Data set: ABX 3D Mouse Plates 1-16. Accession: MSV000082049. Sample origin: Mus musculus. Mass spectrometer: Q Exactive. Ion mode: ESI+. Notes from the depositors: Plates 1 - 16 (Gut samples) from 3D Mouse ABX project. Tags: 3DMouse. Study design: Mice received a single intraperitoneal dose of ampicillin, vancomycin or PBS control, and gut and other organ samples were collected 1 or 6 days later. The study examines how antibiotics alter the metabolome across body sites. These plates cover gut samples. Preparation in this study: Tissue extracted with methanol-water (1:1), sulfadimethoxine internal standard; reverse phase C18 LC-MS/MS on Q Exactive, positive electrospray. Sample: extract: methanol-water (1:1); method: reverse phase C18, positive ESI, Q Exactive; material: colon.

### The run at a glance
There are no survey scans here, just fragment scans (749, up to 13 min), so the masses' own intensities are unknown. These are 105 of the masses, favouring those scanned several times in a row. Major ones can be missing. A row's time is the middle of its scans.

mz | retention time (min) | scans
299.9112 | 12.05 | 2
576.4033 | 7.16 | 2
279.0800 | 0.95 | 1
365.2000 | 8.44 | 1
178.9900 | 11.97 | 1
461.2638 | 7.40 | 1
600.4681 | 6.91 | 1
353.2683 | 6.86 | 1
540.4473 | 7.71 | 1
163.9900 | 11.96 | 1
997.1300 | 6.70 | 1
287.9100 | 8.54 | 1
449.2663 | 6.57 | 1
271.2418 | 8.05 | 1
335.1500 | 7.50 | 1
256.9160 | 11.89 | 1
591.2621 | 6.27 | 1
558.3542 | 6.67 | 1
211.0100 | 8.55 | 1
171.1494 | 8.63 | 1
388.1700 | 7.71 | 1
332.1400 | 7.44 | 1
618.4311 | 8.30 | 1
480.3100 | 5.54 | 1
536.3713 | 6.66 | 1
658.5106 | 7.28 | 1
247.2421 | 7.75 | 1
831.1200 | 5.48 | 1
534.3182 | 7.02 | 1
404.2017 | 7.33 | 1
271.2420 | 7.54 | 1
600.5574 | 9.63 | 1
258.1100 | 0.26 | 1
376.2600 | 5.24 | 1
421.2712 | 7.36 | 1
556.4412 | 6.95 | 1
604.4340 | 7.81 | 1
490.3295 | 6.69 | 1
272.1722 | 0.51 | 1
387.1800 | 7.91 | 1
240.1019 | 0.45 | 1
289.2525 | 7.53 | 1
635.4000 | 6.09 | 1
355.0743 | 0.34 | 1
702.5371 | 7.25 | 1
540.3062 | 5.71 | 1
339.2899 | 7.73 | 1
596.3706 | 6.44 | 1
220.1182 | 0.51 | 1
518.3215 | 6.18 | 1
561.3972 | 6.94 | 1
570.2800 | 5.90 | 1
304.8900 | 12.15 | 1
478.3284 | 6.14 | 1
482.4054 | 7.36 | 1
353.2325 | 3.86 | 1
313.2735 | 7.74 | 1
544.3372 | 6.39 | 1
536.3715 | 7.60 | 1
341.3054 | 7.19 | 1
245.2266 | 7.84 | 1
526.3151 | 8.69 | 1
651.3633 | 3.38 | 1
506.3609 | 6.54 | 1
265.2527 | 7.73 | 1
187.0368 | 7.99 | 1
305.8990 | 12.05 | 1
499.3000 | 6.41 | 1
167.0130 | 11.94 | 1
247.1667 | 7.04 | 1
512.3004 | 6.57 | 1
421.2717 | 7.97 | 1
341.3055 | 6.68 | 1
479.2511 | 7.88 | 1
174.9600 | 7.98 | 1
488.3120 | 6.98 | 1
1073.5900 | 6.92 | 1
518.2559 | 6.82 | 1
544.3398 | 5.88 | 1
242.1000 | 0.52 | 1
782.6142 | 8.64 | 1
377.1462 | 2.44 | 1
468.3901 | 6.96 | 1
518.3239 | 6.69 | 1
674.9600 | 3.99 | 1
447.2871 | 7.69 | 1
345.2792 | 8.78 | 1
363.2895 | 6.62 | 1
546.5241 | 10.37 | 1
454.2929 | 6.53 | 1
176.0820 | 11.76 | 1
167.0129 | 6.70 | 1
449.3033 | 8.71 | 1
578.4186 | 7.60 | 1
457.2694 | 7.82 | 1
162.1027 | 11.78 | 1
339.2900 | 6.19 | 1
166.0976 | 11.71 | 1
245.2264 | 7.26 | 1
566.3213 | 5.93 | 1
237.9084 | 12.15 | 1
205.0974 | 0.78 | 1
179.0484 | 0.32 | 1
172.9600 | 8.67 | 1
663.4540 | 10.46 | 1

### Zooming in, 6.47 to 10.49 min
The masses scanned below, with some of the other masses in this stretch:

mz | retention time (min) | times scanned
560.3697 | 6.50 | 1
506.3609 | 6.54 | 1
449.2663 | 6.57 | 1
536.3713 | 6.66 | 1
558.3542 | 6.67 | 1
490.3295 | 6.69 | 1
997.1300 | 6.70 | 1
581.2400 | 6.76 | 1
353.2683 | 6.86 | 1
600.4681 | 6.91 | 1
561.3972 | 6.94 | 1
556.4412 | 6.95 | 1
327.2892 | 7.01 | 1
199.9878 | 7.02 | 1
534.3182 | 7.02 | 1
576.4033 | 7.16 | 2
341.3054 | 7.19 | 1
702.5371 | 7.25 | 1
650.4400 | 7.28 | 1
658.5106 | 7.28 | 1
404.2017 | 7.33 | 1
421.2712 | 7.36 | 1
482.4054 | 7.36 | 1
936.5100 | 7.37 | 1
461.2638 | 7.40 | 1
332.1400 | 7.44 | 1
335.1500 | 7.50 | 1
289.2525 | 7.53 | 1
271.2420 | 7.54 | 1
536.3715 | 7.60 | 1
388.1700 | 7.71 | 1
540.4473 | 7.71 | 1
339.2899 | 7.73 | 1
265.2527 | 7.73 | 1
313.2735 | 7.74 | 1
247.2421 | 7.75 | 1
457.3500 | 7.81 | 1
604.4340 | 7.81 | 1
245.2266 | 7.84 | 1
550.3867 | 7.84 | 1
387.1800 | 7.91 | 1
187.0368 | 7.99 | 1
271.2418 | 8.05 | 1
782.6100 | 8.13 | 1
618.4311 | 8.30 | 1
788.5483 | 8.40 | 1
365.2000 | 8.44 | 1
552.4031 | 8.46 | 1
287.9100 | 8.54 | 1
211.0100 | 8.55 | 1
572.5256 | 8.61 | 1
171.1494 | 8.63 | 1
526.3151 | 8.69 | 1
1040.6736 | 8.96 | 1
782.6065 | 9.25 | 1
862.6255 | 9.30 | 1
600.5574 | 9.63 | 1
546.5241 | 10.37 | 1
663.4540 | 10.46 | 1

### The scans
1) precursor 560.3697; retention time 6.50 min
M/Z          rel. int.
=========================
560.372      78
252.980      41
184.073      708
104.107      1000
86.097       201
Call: Fragments are those of a lysophosphatidylcholine. Mass fits LPC 21:3, C29H54NO7P, as [M+H]+.
Peak formulas, by exact mass: 560.372 precursor; 184.073 C5H15NO4P+; 104.107 C5H14NO+; 86.097 C5H12N+

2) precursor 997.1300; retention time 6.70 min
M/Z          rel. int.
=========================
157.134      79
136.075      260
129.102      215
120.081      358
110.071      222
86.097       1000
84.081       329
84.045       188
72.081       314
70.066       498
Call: By mass alone: 157.134 C8H17N2O+, 120.081 C8H10N+, 110.071 C5H8N3+, 86.097 C5H12N+, 84.081 C5H10N+, 84.045 C4H6NO+, 72.081 C4H10N+, 70.066 C4H8N+. Commonly read as 120.081 (phenylalanine immonium), 110.071 (histidine immonium), 86.097 (leucine or isoleucine immonium), though other structures fit. No formula scored well. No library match.

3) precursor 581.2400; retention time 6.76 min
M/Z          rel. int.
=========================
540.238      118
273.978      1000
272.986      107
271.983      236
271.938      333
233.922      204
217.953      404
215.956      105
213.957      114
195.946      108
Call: No formula scored well. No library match.

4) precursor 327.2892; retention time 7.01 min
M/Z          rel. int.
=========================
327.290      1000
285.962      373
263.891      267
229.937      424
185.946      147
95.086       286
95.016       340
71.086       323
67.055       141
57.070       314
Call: Composition C20H39O3+; not identified further. This scan alone may not settle the call.

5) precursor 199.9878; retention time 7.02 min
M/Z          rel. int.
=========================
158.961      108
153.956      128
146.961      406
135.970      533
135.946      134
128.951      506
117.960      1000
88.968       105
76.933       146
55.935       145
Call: Likely inorganic or metal-containing ion.

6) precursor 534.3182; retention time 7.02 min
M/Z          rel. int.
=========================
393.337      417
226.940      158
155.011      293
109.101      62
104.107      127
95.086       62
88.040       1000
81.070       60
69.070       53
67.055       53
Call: Candidate ion formulas, none certain: C26H49NO8P+, score 0.55. If right, neutral C26H48NO8P, [M+H]+. If C26H49NO8P+: fragment formulas: 393.337 C25H45O3+, 155.011 C3H8O5P+, 109.101 C8H13+, 104.107 C5H14NO+, 95.086 C7H11+, 88.040 C3H6NO2+, 81.070 C6H9+, 69.070 C5H9+, 67.055 C5H7+. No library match.

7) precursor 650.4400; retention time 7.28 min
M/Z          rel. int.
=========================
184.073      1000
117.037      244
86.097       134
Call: Tentatively the lipid PC 25:1;O (C33H65NO9P, [M]+).
Peak formulas, by exact mass: 184.073 C5H15NO4P+; 86.097 C5H12N+

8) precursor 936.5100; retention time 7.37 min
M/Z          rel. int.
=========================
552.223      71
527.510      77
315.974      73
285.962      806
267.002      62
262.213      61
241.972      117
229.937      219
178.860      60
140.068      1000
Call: No formula scored well. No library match.

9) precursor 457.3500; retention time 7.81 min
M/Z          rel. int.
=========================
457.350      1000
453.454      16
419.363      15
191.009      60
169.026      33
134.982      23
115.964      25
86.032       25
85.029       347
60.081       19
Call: Ion C24H50NaO6+, likely [M+Na]+ of C24H50O6; structure open. This ion alone may not settle the call.
Peak formulas, by exact mass: 457.350 precursor; 85.029 C4H5O2+

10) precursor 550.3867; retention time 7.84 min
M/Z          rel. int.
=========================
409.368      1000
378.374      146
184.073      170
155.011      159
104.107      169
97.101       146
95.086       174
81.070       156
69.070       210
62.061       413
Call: Composition C28H57NO7P+; not identified further. Likely class: Glycerophospholipids.
Peak formulas, by exact mass: 409.368 C26H49O3+; 378.374 C25H48NO+; 184.073 C5H15NO4P+; 155.011 C3H8O5P+; 104.107 C5H14NO+; 97.101 C7H13+; 95.086 C7H11+; 81.070 C6H9+; 69.070 C5H9+; 62.061 C2H8NO+

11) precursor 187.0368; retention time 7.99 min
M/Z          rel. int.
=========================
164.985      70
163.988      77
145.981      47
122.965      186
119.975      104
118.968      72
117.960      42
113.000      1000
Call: Composition C4H12O6P+; not identified further. This ion alone may not settle the call.
Peak formulas, by exact mass: 113.000 CH6O4P+ (C3H6O2 lost)

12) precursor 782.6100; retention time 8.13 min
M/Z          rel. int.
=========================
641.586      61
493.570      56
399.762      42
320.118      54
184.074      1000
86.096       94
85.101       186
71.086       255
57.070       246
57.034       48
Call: Formula only (level 4): ion C45H85NO7P+; adduct uncertain.
Peak formulas, by exact mass: 641.586 C43H77O3+; 493.570 C35H73+; 184.074 C5H15NO4P+; 86.096 C5H12N+; 85.101 C6H13+; 71.086 C5H11+; 57.070 C4H9+; 57.034 C3H5O+

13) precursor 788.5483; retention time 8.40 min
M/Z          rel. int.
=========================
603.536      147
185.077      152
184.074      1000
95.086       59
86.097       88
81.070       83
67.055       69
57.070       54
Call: Probably PS 36:2, C42H78NO10P, as [M+H]+.
Peak formulas, by exact mass: 603.536 C39H71O4+; 184.074 C5H15NO4P+; 95.086 C7H11+; 86.097 C5H12N+; 81.070 C6H9+; 67.055 C5H7+; 57.070 C4H9+

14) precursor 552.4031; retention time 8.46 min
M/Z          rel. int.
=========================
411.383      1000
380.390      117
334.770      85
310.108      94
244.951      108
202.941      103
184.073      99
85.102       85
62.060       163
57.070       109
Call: Composition C28H59NO7P+; not identified further.
Peak formulas, by exact mass: 411.383 C26H51O3+; 380.390 C25H50NO+; 184.073 C5H15NO4P+; 85.102 C6H13+; 62.060 C2H8NO+; 57.070 C4H9+

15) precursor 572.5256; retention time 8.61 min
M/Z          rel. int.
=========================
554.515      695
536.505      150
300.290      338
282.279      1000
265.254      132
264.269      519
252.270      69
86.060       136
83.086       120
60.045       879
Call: Composition C34H70NO5+; not identified further.
Peak formulas, by exact mass: 554.515 C34H68NO4+ (H2O lost); 536.505 C34H66NO3+ (2 H2O lost); 300.290 C18H38NO2+; 282.279 C18H36NO+; 265.254 C18H33O+; 264.269 C18H34N+; 252.270 C17H34N+; 86.060 C4H8NO+; 83.086 C6H11+; 60.045 C2H6NO+

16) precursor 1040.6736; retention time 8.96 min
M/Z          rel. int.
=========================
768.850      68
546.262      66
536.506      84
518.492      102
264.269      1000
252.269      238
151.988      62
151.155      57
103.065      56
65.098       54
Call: Ion C52H98NO19+, likely [M+H]+ of C52H97NO19; structure open.
Peak formulas, by exact mass: 518.492 C34H64NO2+; 264.269 C18H34N+; 252.269 C17H34N+
Structure candidates for C52H97NO19 [M+H]+, most likely first: iGb3Cer t18:0/16:1, CCCCCCC=CCCCCCCCC(=O)NC(COC1OC(CO)C(OC2OC(CO)C(O)C(OC3OC(CO)C(O)C(O)C3O)C2O)C(O)C1O)C(O)C(O)CCCCCCCCCCCCCC 0.05; Gb3Cer t18:0/16:1, CCCCCCC=CCCCCCCCC(=O)NC(COC1OC(CO)C(OC2OC(CO)C(OC3OC(CO)C(O)C(O)C3O)C(O)C2O)C(O)C1O)C(O)C(O)CCCCCCCCCCCCCC 0.03; CCCCCCCCCCCCCC=CC(O)C(COC1OC(CO)C(OC2OC(CO)C(O)C(OC3OC(CO)C(O)C(O)C3O)C2O)C(O)C1O)NC(=O)C(O)CCCCCCCCCCCCCC (in silico) 0.03; something else 0.89

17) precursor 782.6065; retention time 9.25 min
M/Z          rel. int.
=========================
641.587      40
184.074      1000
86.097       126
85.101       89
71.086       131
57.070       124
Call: Best ion formula, uncertain: C45H85NO7P+. The call may need more than this one scan.
Peak formulas, by exact mass: 641.587 C43H77O3+; 184.074 C5H15NO4P+; 86.097 C5H12N+; 85.101 C6H13+; 71.086 C5H11+; 57.070 C4H9+

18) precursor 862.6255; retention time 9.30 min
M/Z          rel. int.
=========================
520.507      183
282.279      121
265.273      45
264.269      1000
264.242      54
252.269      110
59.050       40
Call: Tentative: Hex2Cer 18:1;O2/16:0 (C46H87NO13, [M+H]+). Double-bond positions are not determined.
Peak formulas, by exact mass: 520.507 C34H66NO2+; 282.279 C18H36NO+; 264.269 C18H34N+; 252.269 C17H34N+

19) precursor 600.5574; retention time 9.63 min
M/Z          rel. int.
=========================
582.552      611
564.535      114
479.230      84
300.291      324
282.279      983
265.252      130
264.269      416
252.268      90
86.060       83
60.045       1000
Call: Ion C36H74NO5+, likely [M+H]+ of C36H73NO5; structure open.
Peak formulas, by exact mass: 564.535 C36H70NO3+ (2 H2O lost); 300.291 C18H38NO2+; 282.279 C18H36NO+; 265.252 C18H33O+; 264.269 C18H34N+; 252.268 C17H34N+; 86.060 C4H8NO+; 60.045 C2H6NO+

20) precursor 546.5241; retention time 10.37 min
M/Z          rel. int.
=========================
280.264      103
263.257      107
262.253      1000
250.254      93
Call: Tentatively the lipid Cer 36:2;O2 (C36H69NO3, [M+H-H2O]+).
Peak formulas, by exact mass: 280.264 C18H34NO+; 262.253 C18H32N+; 250.254 C17H32N+

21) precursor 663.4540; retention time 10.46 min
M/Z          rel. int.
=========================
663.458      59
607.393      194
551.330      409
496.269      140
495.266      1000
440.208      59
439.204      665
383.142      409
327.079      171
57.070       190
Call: Composition C42H64O4P+; not identified further.
Peak formulas, by exact mass: 663.458 precursor; 607.393 C38H56O4P+ (C4H8 lost); 551.330 C34H48O4P+; 495.266 C30H40O4P+; 439.204 C26H32O4P+; 383.142 C22H24O4P+; 57.070 C4H9+

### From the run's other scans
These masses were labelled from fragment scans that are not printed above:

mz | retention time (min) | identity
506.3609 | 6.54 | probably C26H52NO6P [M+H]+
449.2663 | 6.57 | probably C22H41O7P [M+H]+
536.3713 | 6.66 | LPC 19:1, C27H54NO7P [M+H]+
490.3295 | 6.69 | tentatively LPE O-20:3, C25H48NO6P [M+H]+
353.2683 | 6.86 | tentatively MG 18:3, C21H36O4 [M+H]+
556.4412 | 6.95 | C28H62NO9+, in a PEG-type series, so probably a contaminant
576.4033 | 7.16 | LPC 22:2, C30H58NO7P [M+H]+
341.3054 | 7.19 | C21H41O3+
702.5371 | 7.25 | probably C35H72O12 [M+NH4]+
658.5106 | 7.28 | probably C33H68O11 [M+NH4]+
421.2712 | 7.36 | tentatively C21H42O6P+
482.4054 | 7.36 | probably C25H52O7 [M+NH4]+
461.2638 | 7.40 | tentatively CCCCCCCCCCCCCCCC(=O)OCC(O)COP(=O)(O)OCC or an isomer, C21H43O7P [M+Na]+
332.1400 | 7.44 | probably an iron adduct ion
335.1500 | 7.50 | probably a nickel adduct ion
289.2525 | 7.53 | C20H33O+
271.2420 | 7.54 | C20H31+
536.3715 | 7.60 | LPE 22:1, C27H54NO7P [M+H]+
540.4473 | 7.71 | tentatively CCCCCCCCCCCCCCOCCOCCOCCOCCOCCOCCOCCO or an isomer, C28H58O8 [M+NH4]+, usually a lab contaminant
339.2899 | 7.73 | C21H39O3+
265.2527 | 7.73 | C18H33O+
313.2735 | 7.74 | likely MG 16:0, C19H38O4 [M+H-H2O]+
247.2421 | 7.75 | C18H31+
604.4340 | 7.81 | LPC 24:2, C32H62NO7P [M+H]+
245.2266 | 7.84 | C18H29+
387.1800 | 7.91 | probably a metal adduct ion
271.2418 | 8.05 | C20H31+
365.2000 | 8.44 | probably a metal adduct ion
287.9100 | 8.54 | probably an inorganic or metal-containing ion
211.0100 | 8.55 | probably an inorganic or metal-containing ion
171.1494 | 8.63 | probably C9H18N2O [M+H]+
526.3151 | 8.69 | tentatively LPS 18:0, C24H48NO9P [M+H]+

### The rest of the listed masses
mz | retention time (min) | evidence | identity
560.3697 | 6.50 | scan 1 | LPC 21:3, C29H54NO7P [M+H]+
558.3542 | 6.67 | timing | probably [M+Na]+ of the molecule that gives 536.3713 (LPC 19:1)
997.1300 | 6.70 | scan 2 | unassigned
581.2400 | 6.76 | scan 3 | unassigned
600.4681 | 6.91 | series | probably an ethoxylated polymer, one of a series 44.026 Da apart in neutral mass
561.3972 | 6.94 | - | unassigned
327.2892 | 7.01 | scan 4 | probably C20H39O3+
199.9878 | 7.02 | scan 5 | probably an inorganic or metal-containing ion
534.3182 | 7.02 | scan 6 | unassigned
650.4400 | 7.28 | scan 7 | tentatively PC 25:1;O, C33H65NO9P [M]+
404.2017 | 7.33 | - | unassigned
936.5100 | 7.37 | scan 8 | unassigned
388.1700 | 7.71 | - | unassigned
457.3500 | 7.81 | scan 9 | probably C24H50O6 [M+Na]+
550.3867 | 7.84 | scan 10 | C28H57NO7P+
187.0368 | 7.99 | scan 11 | probably C4H12O6P+
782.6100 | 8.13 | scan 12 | C45H85NO7P+
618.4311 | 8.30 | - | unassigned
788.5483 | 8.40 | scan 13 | likely PS 36:2, C42H78NO10P [M+H]+
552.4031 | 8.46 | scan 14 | C28H59NO7P+
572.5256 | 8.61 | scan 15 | C34H70NO5+
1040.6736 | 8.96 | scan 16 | probably C52H97NO19 [M+H]+
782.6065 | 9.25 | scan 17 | tentatively C45H85NO7P+
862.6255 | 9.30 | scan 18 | tentatively Hex2Cer 18:1;O2/16:0 or an isomer, C46H87NO13 [M+H]+
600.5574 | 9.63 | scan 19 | probably C36H73NO5 [M+H]+
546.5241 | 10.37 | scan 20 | tentatively Cer 36:2;O2, C36H69NO3 [M+H-H2O]+
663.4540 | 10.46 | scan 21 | C42H64O4P+

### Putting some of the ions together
- At 6.66 min, 2 masses probably come from one molecule, LPC 19:1 (C27H54NO7P): 536.3713 [M+H]+ and 558.3542 [M+Na]+.